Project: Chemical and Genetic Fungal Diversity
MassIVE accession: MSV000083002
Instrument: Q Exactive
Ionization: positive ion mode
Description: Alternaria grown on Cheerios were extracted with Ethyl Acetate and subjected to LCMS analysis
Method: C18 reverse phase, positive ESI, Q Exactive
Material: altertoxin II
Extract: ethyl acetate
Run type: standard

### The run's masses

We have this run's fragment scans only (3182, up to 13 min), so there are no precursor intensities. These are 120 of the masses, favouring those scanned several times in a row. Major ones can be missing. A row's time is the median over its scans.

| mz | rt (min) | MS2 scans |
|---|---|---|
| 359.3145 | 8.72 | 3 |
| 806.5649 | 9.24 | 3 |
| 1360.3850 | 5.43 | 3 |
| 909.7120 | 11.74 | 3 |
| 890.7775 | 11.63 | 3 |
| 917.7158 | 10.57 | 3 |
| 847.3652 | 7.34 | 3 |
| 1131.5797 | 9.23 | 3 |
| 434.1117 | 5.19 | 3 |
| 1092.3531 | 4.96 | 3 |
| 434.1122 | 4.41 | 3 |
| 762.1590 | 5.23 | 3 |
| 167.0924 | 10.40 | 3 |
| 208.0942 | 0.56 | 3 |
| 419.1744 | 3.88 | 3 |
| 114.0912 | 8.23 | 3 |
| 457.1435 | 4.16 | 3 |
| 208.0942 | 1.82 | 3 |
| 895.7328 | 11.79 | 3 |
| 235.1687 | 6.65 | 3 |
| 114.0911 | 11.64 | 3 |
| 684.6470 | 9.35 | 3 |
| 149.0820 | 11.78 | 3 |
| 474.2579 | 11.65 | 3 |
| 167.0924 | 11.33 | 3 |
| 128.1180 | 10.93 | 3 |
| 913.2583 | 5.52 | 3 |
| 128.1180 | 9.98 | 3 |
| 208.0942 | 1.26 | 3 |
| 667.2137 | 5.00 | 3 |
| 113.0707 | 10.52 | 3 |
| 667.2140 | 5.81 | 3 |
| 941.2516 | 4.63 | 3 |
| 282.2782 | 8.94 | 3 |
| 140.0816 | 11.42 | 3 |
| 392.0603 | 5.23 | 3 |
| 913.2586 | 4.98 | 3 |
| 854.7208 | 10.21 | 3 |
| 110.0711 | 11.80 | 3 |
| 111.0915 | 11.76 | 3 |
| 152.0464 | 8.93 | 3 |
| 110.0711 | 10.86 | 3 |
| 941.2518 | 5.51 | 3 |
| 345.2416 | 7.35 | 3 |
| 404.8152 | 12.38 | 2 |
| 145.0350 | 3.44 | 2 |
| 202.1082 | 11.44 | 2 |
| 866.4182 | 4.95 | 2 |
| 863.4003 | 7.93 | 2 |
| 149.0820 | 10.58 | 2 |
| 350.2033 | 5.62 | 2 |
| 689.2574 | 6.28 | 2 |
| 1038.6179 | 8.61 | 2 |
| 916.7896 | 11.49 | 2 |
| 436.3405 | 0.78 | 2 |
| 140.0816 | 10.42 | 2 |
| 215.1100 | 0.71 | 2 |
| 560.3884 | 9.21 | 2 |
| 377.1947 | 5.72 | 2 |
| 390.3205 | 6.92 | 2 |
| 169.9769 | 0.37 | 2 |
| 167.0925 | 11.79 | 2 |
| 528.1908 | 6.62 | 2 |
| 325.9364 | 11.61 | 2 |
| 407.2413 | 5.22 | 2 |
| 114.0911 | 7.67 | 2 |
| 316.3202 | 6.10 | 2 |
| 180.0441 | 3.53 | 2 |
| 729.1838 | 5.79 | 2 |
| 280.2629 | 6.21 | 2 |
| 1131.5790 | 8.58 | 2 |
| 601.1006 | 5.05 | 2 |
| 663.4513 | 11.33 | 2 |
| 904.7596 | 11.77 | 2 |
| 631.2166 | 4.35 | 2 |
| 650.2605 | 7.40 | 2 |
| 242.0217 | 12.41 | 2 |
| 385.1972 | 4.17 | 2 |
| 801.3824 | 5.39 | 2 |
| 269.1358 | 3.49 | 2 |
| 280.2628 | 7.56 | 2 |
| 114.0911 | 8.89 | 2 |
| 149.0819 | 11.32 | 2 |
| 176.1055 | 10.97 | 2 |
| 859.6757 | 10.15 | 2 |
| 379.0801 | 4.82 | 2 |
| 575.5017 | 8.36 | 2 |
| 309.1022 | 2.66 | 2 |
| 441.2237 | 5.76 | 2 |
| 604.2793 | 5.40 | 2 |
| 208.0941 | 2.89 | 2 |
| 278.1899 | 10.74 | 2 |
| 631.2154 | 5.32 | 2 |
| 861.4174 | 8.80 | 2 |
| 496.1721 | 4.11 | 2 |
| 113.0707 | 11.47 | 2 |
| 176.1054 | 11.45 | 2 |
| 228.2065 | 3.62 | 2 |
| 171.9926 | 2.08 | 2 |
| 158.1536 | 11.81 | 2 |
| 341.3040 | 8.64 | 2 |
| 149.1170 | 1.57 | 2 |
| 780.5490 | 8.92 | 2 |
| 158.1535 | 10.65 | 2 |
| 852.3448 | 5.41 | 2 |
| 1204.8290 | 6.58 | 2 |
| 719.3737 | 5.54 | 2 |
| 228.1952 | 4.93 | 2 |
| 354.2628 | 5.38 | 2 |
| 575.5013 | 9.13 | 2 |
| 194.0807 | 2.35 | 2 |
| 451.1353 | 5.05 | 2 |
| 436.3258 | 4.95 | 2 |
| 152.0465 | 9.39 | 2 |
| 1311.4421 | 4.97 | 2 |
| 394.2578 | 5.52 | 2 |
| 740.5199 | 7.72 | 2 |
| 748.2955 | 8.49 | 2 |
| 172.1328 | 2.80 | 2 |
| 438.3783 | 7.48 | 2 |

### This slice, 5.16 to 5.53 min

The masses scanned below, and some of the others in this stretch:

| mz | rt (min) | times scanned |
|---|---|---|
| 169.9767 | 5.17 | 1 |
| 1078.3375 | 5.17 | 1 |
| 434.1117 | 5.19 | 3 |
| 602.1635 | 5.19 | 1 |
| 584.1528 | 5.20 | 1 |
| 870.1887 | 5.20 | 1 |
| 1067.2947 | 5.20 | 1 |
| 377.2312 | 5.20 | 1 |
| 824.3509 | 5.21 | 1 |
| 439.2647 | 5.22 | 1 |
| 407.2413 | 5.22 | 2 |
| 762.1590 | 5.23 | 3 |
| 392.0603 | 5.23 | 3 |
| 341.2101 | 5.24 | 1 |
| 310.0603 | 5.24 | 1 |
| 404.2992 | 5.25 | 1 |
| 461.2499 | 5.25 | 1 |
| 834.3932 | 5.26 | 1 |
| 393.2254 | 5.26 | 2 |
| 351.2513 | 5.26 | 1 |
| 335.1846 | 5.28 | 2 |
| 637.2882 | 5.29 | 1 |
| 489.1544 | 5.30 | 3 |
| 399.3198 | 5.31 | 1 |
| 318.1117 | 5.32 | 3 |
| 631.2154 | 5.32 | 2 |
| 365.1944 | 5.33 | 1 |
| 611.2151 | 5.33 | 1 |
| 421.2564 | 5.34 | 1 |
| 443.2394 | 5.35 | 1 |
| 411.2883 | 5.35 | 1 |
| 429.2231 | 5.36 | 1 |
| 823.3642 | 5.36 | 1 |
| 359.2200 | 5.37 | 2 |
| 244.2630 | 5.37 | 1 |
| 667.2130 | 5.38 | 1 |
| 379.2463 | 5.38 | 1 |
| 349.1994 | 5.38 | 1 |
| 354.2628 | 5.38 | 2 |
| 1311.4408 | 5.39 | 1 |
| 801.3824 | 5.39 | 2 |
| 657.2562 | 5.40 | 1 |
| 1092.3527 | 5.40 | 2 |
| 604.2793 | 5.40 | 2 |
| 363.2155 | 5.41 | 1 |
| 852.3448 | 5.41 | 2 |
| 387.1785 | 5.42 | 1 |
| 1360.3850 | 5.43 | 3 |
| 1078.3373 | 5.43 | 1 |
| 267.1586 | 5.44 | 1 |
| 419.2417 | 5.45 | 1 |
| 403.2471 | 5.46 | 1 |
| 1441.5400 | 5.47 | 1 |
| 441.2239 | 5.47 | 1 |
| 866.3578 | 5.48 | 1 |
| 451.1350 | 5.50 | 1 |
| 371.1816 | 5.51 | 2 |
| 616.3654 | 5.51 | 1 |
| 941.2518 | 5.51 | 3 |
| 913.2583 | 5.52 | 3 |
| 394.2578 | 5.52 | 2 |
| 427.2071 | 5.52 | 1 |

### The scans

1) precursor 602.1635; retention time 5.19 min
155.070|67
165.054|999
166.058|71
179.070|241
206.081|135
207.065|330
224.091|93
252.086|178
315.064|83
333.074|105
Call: By mass alone: 155.070 C8H11O3+. No formula scored well. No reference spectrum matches.

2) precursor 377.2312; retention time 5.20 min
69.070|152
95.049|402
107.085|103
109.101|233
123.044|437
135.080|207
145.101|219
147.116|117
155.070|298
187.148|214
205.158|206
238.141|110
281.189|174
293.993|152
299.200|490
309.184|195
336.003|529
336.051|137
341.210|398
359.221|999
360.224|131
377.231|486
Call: Ion C22H33O5+, likely [M+H]+ of C22H32O5; structure open. (p = 0.92). Likely class: Prenol lipids.
Peaks:
  69.070 C5H9+
  95.049 C6H7O+
  107.085 C8H11+
  109.101 C8H13+
  123.044 C7H7O2+
  135.080 C9H11O+
  145.101 C11H13+
  147.116 C11H15+
  155.070 C8H11O3+
  187.148 C14H19+
  205.158 C14H21O+
  281.189 C20H25O+
  299.200 C20H27O2+ (loss of C2H6O3)
  309.184 C21H25O2+
  341.210 C22H29O3+ (loss of 2 H2O)
  359.221 C22H31O4+ (loss of H2O)
  377.231 precursor

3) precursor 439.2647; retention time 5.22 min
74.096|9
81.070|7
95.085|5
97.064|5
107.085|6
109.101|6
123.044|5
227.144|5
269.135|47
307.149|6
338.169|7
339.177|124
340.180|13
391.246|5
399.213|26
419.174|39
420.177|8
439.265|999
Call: By mass alone: 81.070 C6H9+, 74.096 C4H12N+. No formula scored well. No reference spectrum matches.

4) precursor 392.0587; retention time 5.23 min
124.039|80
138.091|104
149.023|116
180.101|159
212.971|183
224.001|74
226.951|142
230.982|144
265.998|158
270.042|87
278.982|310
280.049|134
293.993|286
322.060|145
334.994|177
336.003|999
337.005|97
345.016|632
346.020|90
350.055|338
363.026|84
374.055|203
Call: By mass alone: 138.091 C8H12NO+, 124.039 C6H6NO2+. No formula scored well. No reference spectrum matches.

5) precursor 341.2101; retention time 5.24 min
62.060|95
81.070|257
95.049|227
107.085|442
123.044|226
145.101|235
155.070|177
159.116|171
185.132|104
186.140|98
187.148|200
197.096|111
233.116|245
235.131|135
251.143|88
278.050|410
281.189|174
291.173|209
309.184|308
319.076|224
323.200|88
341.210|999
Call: Elutes with scan 2, and the two masses fit one molecule, C22H32O5, as [M+H]+ there and [M+H-2H2O]+ here. So this ion is probably C22H29O3+.
Peaks:
  81.070 C6H9+
  95.049 C6H7O+
  107.085 C8H11+
  123.044 C7H7O2+
  145.101 C11H13+
  155.070 C8H11O3+
  159.116 C12H15+
  185.132 C14H17+
  186.140 C14H18+•
  187.148 C14H19+
  197.096 C14H13O+
  233.116 C14H17O3+
  251.143 C18H19O+ (loss of C4H10O2)
  281.189 C20H25O+ (loss of C2H4O2)
  291.173 C21H23O+
  309.184 C21H25O2+ (loss of CH4O)
  323.200 C22H27O2+ (loss of H2O)
  341.210 precursor

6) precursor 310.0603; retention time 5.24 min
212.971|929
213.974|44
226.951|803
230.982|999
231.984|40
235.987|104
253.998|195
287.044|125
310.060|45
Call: Reads as inorganic or metal-containing ion. (p = 0.80)

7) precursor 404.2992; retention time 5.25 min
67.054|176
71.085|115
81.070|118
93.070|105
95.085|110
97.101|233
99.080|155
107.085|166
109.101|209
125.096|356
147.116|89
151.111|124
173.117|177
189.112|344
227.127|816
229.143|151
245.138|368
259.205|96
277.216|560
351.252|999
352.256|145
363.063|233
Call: Ion C21H42NO6+, likely [M+NH4]+ of C21H38O6; structure open. (p = 0.98).
Peaks:
  67.054 C5H7+
  71.085 C5H11+
  81.070 C6H9+
  93.070 C7H9+
  95.085 C7H11+
  97.101 C7H13+
  99.080 C6H11O+
  107.085 C8H11+
  109.101 C8H13+
  125.096 C8H13O+
  147.116 C11H15+
  151.111 C10H15O+
  173.117 C9H17O3+
  189.112 C9H17O4+
  229.143 C12H21O4+
  245.138 C12H21O5+
  259.205 C18H27O+
  277.216 C18H29O2+
  351.252 C21H35O4+ (loss of 2 H2O + NH3)

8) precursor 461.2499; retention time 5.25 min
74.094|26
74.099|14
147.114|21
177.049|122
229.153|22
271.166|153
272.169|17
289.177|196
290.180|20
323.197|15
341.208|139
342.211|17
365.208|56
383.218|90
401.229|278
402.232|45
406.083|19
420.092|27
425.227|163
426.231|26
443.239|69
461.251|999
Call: Ion C24H38NaO7+, likely [M+Na]+ of C24H38O7; structure open. (p = 0.97). Likely class: Prenol lipids.
Peaks:
  271.166 C16H24NaO2+
  289.177 C16H26NaO3+
  323.197 C20H28NaO2+
  341.208 C20H30NaO3+
  383.218 C22H32NaO4+ (loss of C2H6O3)
  401.229 C22H34NaO5+ (loss of C2H4O2)
  443.239 C24H36NaO6+ (loss of H2O)
  461.251 precursor

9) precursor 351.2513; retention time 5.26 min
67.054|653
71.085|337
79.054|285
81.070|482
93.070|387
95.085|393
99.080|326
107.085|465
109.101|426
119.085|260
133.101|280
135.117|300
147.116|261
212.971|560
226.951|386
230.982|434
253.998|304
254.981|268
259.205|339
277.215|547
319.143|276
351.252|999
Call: Elutes with scan 7, and the two masses fit one molecule, C21H38O6, as [M+NH4]+ there and [M+H-2H2O]+ here. The ion is then C21H35O4+.
Peaks:
  67.054 C5H7+
  71.085 C5H11+
  79.054 C6H7+
  81.070 C6H9+
  93.070 C7H9+
  95.085 C7H11+
  99.080 C6H11O+
  107.085 C8H11+
  109.101 C8H13+
  119.085 C9H11+
  133.101 C10H13+
  135.117 C10H15+
  147.116 C11H15+
  259.205 C18H27O+ (loss of C3H8O3)
  277.215 C18H29O2+ (loss of C3H6O2)
  351.252 precursor

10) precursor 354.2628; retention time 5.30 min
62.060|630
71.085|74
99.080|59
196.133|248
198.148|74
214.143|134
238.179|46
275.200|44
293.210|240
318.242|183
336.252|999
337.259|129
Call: Tentatively the lipid NAE 18:3;O2 (C20H35NO4, [M+H]+). (p = 0.79).
Peaks:
  62.060 C2H8NO+
  71.085 C5H11+
  99.080 C6H11O+
  196.133 C11H18NO2+
  198.148 C11H20NO2+
  214.143 C11H20NO3+
  238.179 C14H24NO2+
  275.200 C18H27O2+
  293.210 C18H29O3+ (loss of C2H7NO)
  318.242 C20H32NO2+ (loss of 2 H2O)
  336.252 C20H34NO3+ (loss of H2O)

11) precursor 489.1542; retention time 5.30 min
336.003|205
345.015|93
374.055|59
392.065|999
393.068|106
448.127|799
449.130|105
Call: No formula scored well. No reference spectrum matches.

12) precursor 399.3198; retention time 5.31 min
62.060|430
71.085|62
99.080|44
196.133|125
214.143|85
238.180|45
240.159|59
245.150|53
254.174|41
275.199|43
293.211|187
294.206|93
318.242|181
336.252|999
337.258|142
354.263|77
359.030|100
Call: By mass alone: 71.085 C5H11+, 62.060 C2H8NO+. Ranked ion formulas (unconfirmed): C22H43N2O4+, score 0.08. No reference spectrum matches.

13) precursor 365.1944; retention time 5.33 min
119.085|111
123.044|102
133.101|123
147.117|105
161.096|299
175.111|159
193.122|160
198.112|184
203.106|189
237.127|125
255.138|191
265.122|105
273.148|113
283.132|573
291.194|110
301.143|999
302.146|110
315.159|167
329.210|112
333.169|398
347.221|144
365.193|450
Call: Ion C20H29O6+, likely [M+H]+ of C20H28O6; structure open. (p = 0.83).
Peaks:
  119.085 C9H11+
  123.044 C7H7O2+
  133.101 C10H13+
  147.117 C11H15+
  161.096 C11H13O+
  175.111 C12H15O+
  193.122 C12H17O2+
  203.106 C13H15O2+
  237.127 C17H17O+
  255.138 C17H19O2+
  265.122 C18H17O2+
  273.148 C17H21O3+ (loss of C3H8O3)
  283.132 C18H19O3+
  291.194 C18H27O3+ (loss of C2H2O3)
  301.143 C18H21O4+
  315.159 C19H23O4+
  333.169 C19H25O5+ (loss of CH4O)
  365.193 precursor
Chance of each structure for C20H28O6 [M+H]+:
  COC(=O)CC1(CC=C(C)CCC=C(C)C(=O)OC)CC(=O)CCC1=O (14%)
  other (86%)

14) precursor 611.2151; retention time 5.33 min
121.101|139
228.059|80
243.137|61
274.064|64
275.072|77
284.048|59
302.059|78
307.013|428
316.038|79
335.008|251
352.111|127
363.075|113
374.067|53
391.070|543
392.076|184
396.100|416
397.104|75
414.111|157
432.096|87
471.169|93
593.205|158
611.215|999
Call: Precursor loses H2O to 593.205. By mass alone: 121.101 C9H13+. Ranked ion formulas (unconfirmed): C30H35N4O8S+, score 0.09. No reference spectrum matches.

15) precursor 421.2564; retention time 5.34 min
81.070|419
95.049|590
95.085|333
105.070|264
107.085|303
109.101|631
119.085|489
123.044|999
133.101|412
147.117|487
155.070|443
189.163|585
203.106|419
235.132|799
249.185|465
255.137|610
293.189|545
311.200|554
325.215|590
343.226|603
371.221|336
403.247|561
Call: Ion C24H37O6+, likely [M+H]+ of C24H36O6; structure open. (p = 0.76).
Peaks:
  81.070 C6H9+
  95.049 C6H7O+
  95.085 C7H11+
  105.070 C8H9+
  107.085 C8H11+
  109.101 C8H13+
  119.085 C9H11+
  123.044 C7H7O2+
  133.101 C10H13+
  147.117 C11H15+
  155.070 C8H11O3+
  189.163 C14H21+
  203.106 C13H15O2+
  235.132 C14H19O3+
  249.185 C16H25O2+
  293.189 C21H25O+
  311.200 C21H27O2+
  325.215 C22H29O2+
  343.226 C22H31O3+ (loss of C2H6O3)
  371.221 C23H31O4+
  403.247 C24H35O5+ (loss of H2O)

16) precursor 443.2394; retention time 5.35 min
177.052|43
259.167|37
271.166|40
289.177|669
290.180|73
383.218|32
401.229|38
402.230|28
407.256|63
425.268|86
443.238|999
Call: Comes out with scan 15, and the two masses fit one molecule, C24H36O6, as [M+H]+ there and [M+Na]+ here. So this ion is probably C24H36NaO6+.
Peaks:
  177.052 C8H10NaO3+
  259.167 C15H24NaO2+
  271.166 C16H24NaO2+
  289.177 C16H26NaO3+
  383.218 C22H32NaO4+ (loss of C2H4O2)
  401.229 C22H34NaO5+ (loss of C2H2O)
  443.238 precursor

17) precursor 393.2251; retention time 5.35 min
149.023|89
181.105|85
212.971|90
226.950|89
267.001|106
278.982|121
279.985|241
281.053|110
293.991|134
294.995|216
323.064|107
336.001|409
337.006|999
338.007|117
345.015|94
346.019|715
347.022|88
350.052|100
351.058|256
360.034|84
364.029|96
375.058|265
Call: Tentative composition C22H33O6+. A better scan would help confirm this.

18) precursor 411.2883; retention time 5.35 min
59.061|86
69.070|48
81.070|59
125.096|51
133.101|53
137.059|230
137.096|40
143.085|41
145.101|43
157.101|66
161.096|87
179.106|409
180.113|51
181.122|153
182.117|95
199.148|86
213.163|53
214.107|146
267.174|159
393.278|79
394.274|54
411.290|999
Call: Ion formula C27H39O3+; adduct and structure open. (p = 0.99).
Peaks:
  69.070 C5H9+
  81.070 C6H9+
  125.096 C8H13O+
  133.101 C10H13+
  137.059 C8H9O2+
  137.096 C9H13O+
  143.085 C11H11+
  145.101 C11H13+
  157.101 C12H13+
  161.096 C11H13O+
  179.106 C11H15O2+
  181.122 C11H17O2+
  199.148 C15H19+
  213.163 C16H21+
  267.174 C19H23O+
  393.278 C27H37O2+ (loss of H2O)
  411.290 precursor

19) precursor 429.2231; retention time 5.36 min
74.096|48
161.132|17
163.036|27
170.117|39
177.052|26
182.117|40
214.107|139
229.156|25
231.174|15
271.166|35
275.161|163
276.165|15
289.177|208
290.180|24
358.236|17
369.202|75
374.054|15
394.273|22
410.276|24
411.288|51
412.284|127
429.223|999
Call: Tentative composition C23H34NaO6+. A better scan would help confirm this. (p = 0.81).
Peaks:
  161.132 C12H17+
  163.036 C7H8NaO3+
  177.052 C8H10NaO3+
  229.156 C14H22NaO+
  231.174 C16H23O+
  271.166 C16H24NaO2+
  275.161 C15H24NaO3+
  289.177 C16H26NaO3+
  369.202 C21H30NaO4+ (loss of C2H4O2)
  429.223 precursor

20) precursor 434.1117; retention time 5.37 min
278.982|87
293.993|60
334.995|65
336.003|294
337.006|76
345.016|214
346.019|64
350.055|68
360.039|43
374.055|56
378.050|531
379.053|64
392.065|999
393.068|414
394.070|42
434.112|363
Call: Precursor loses C3H6 to 392.065, C4H8 to 378.050. No formula scored well. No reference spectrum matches.

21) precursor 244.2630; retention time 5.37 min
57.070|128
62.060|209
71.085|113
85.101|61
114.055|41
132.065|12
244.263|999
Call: Ion formula C15H34NO+; adduct and structure open. (p = 1.00).
Peaks:
  57.070 C4H9+
  62.060 C2H8NO+
  71.085 C5H11+
  85.101 C6H13+
  244.263 precursor

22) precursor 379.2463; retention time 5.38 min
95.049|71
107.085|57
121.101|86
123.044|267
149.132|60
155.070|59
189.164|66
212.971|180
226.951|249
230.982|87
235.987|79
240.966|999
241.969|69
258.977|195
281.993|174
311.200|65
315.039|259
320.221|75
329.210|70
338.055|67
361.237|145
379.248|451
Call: Tentative composition C22H35O5+. A better scan would help confirm this. Much of the strong signal is not assigned to this ion.

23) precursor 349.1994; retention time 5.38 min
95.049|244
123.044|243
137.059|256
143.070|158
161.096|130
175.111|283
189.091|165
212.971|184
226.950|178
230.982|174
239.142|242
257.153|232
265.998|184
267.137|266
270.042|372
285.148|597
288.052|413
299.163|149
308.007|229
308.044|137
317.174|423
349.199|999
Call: Ion C20H29O5+, likely [M+H]+ of C20H28O5; structure open. A better scan would help confirm this. (p = 0.85).
Peaks:
  95.049 C6H7O+
  123.044 C7H7O2+
  137.059 C8H9O2+
  143.070 C7H11O3+
  161.096 C11H13O+
  175.111 C12H15O+
  189.091 C12H13O2+
  239.142 C17H19O+
  257.153 C17H21O2+ (loss of C3H8O3)
  267.137 C18H19O2+
  285.148 C18H21O3+
  299.163 C19H23O3+
  317.174 C19H25O4+ (loss of CH4O)
  349.199 precursor

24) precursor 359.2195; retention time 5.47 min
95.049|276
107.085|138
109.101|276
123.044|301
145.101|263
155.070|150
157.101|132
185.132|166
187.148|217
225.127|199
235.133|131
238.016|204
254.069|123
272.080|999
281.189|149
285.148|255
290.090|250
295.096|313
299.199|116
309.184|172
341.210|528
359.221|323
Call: Ion formula C22H31O4+; adduct and structure open. (p = 1.00). Likely class: Prenol lipids.
Peaks:
  95.049 C6H7O+
  107.085 C8H11+
  109.101 C8H13+
  123.044 C7H7O2+
  145.101 C11H13+
  155.070 C8H11O3+
  157.101 C12H13+
  185.132 C14H17+
  187.148 C14H19+
  225.127 C16H17O+
  235.133 C14H19O3+
  281.189 C20H25O+ (loss of C2H6O3)
  285.148 C18H21O3+ (loss of C4H10O)
  299.199 C20H27O2+ (loss of C2H4O2)
  309.184 C21H25O2+
  341.210 C22H29O3+ (loss of H2O)
  359.221 precursor

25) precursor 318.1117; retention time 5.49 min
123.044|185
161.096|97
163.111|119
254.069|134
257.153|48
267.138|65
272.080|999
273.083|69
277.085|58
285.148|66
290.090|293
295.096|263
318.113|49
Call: By mass alone: 163.111 C11H15O+, 123.044 C7H7O2+. No formula scored well. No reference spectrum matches.

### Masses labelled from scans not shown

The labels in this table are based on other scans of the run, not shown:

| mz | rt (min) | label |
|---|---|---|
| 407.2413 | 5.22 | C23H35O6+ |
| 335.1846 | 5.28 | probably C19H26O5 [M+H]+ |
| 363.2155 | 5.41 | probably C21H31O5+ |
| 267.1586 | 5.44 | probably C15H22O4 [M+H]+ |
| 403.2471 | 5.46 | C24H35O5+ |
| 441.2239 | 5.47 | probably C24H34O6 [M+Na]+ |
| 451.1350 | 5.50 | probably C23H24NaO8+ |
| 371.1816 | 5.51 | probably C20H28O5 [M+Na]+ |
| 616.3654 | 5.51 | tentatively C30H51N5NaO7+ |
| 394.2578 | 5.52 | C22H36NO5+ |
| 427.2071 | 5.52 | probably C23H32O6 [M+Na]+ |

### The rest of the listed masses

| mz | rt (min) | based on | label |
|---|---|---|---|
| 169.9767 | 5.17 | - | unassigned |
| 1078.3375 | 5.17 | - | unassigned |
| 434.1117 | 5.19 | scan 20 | unassigned |
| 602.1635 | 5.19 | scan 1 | unassigned |
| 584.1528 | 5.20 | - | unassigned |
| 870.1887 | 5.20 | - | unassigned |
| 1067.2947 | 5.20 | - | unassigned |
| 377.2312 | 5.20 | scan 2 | probably C22H32O5 [M+H]+ |
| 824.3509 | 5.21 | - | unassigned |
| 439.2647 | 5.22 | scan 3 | unassigned |
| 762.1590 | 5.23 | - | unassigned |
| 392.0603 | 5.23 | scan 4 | unassigned |
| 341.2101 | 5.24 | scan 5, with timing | probably [M+H-2H2O]+ of the molecule that gives 377.2312 (C22H32O5) |
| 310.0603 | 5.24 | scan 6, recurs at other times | probably an inorganic or metal-containing ion (perhaps background, or a peak's tail) |
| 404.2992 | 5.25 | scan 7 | probably C21H38O6 [M+NH4]+ |
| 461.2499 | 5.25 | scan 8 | probably C24H38O7 [M+Na]+ |
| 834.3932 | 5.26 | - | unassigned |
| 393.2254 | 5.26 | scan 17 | tentatively C22H33O6+ |
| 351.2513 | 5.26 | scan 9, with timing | probably [M+H-2H2O]+ of the molecule that gives 404.2992 (C21H38O6) |
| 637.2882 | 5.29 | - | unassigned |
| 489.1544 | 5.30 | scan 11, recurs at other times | unassigned (perhaps background, or a peak's tail) |
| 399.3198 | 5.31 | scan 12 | unassigned |
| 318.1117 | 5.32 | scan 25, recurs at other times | unassigned (perhaps background, or a peak's tail) |
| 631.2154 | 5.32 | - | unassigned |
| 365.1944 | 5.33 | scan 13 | probably C20H28O6 [M+H]+ |
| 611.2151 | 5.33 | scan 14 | unassigned |
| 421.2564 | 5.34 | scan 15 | probably C24H36O6 [M+H]+ |
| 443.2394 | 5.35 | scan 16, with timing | probably [M+Na]+ of the molecule that gives 421.2564 (C24H36O6) |
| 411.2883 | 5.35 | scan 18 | C27H39O3+ |
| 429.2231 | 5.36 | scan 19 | tentatively C23H34NaO6+ |
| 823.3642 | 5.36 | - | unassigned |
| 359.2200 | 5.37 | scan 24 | C22H31O4+ |
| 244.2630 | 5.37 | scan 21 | C15H34NO+ |
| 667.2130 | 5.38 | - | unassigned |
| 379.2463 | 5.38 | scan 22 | tentatively C22H35O5+ (the spectrum may be mixed) |
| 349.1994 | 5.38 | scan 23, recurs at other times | probably C20H28O5 [M+H]+ (perhaps background, or a peak's tail) |
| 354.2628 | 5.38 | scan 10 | tentatively NAE 18:3;O2, C20H35NO4 [M+H]+ |
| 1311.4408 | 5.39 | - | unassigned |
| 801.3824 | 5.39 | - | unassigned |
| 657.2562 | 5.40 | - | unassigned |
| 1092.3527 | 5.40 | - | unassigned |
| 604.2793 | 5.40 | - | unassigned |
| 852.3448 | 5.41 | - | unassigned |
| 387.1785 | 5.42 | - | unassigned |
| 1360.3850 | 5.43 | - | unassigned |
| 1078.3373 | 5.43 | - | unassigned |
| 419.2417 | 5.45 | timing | probably [M+H]+ of the molecule that gives 441.2239 (C24H34O6) |
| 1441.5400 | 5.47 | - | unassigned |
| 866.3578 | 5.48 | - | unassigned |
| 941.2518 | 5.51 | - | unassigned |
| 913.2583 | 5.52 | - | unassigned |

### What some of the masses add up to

- At 5.20 min, 2 masses probably come from one molecule, C22H32O5: 377.2312 [M+H]+ and 341.2101 [M+H-2H2O]+.
- At 5.25 min, 2 masses probably come from one molecule, C21H38O6: 404.2992 [M+NH4]+ and 351.2513 [M+H-2H2O]+.
- At 5.34 min, 2 masses probably come from one molecule, C24H36O6: 421.2564 [M+H]+ and 443.2394 [M+Na]+.
- At 5.47 min, 2 masses probably come from one molecule, C24H34O6: 441.2239 [M+Na]+ and 419.2417 [M+H]+.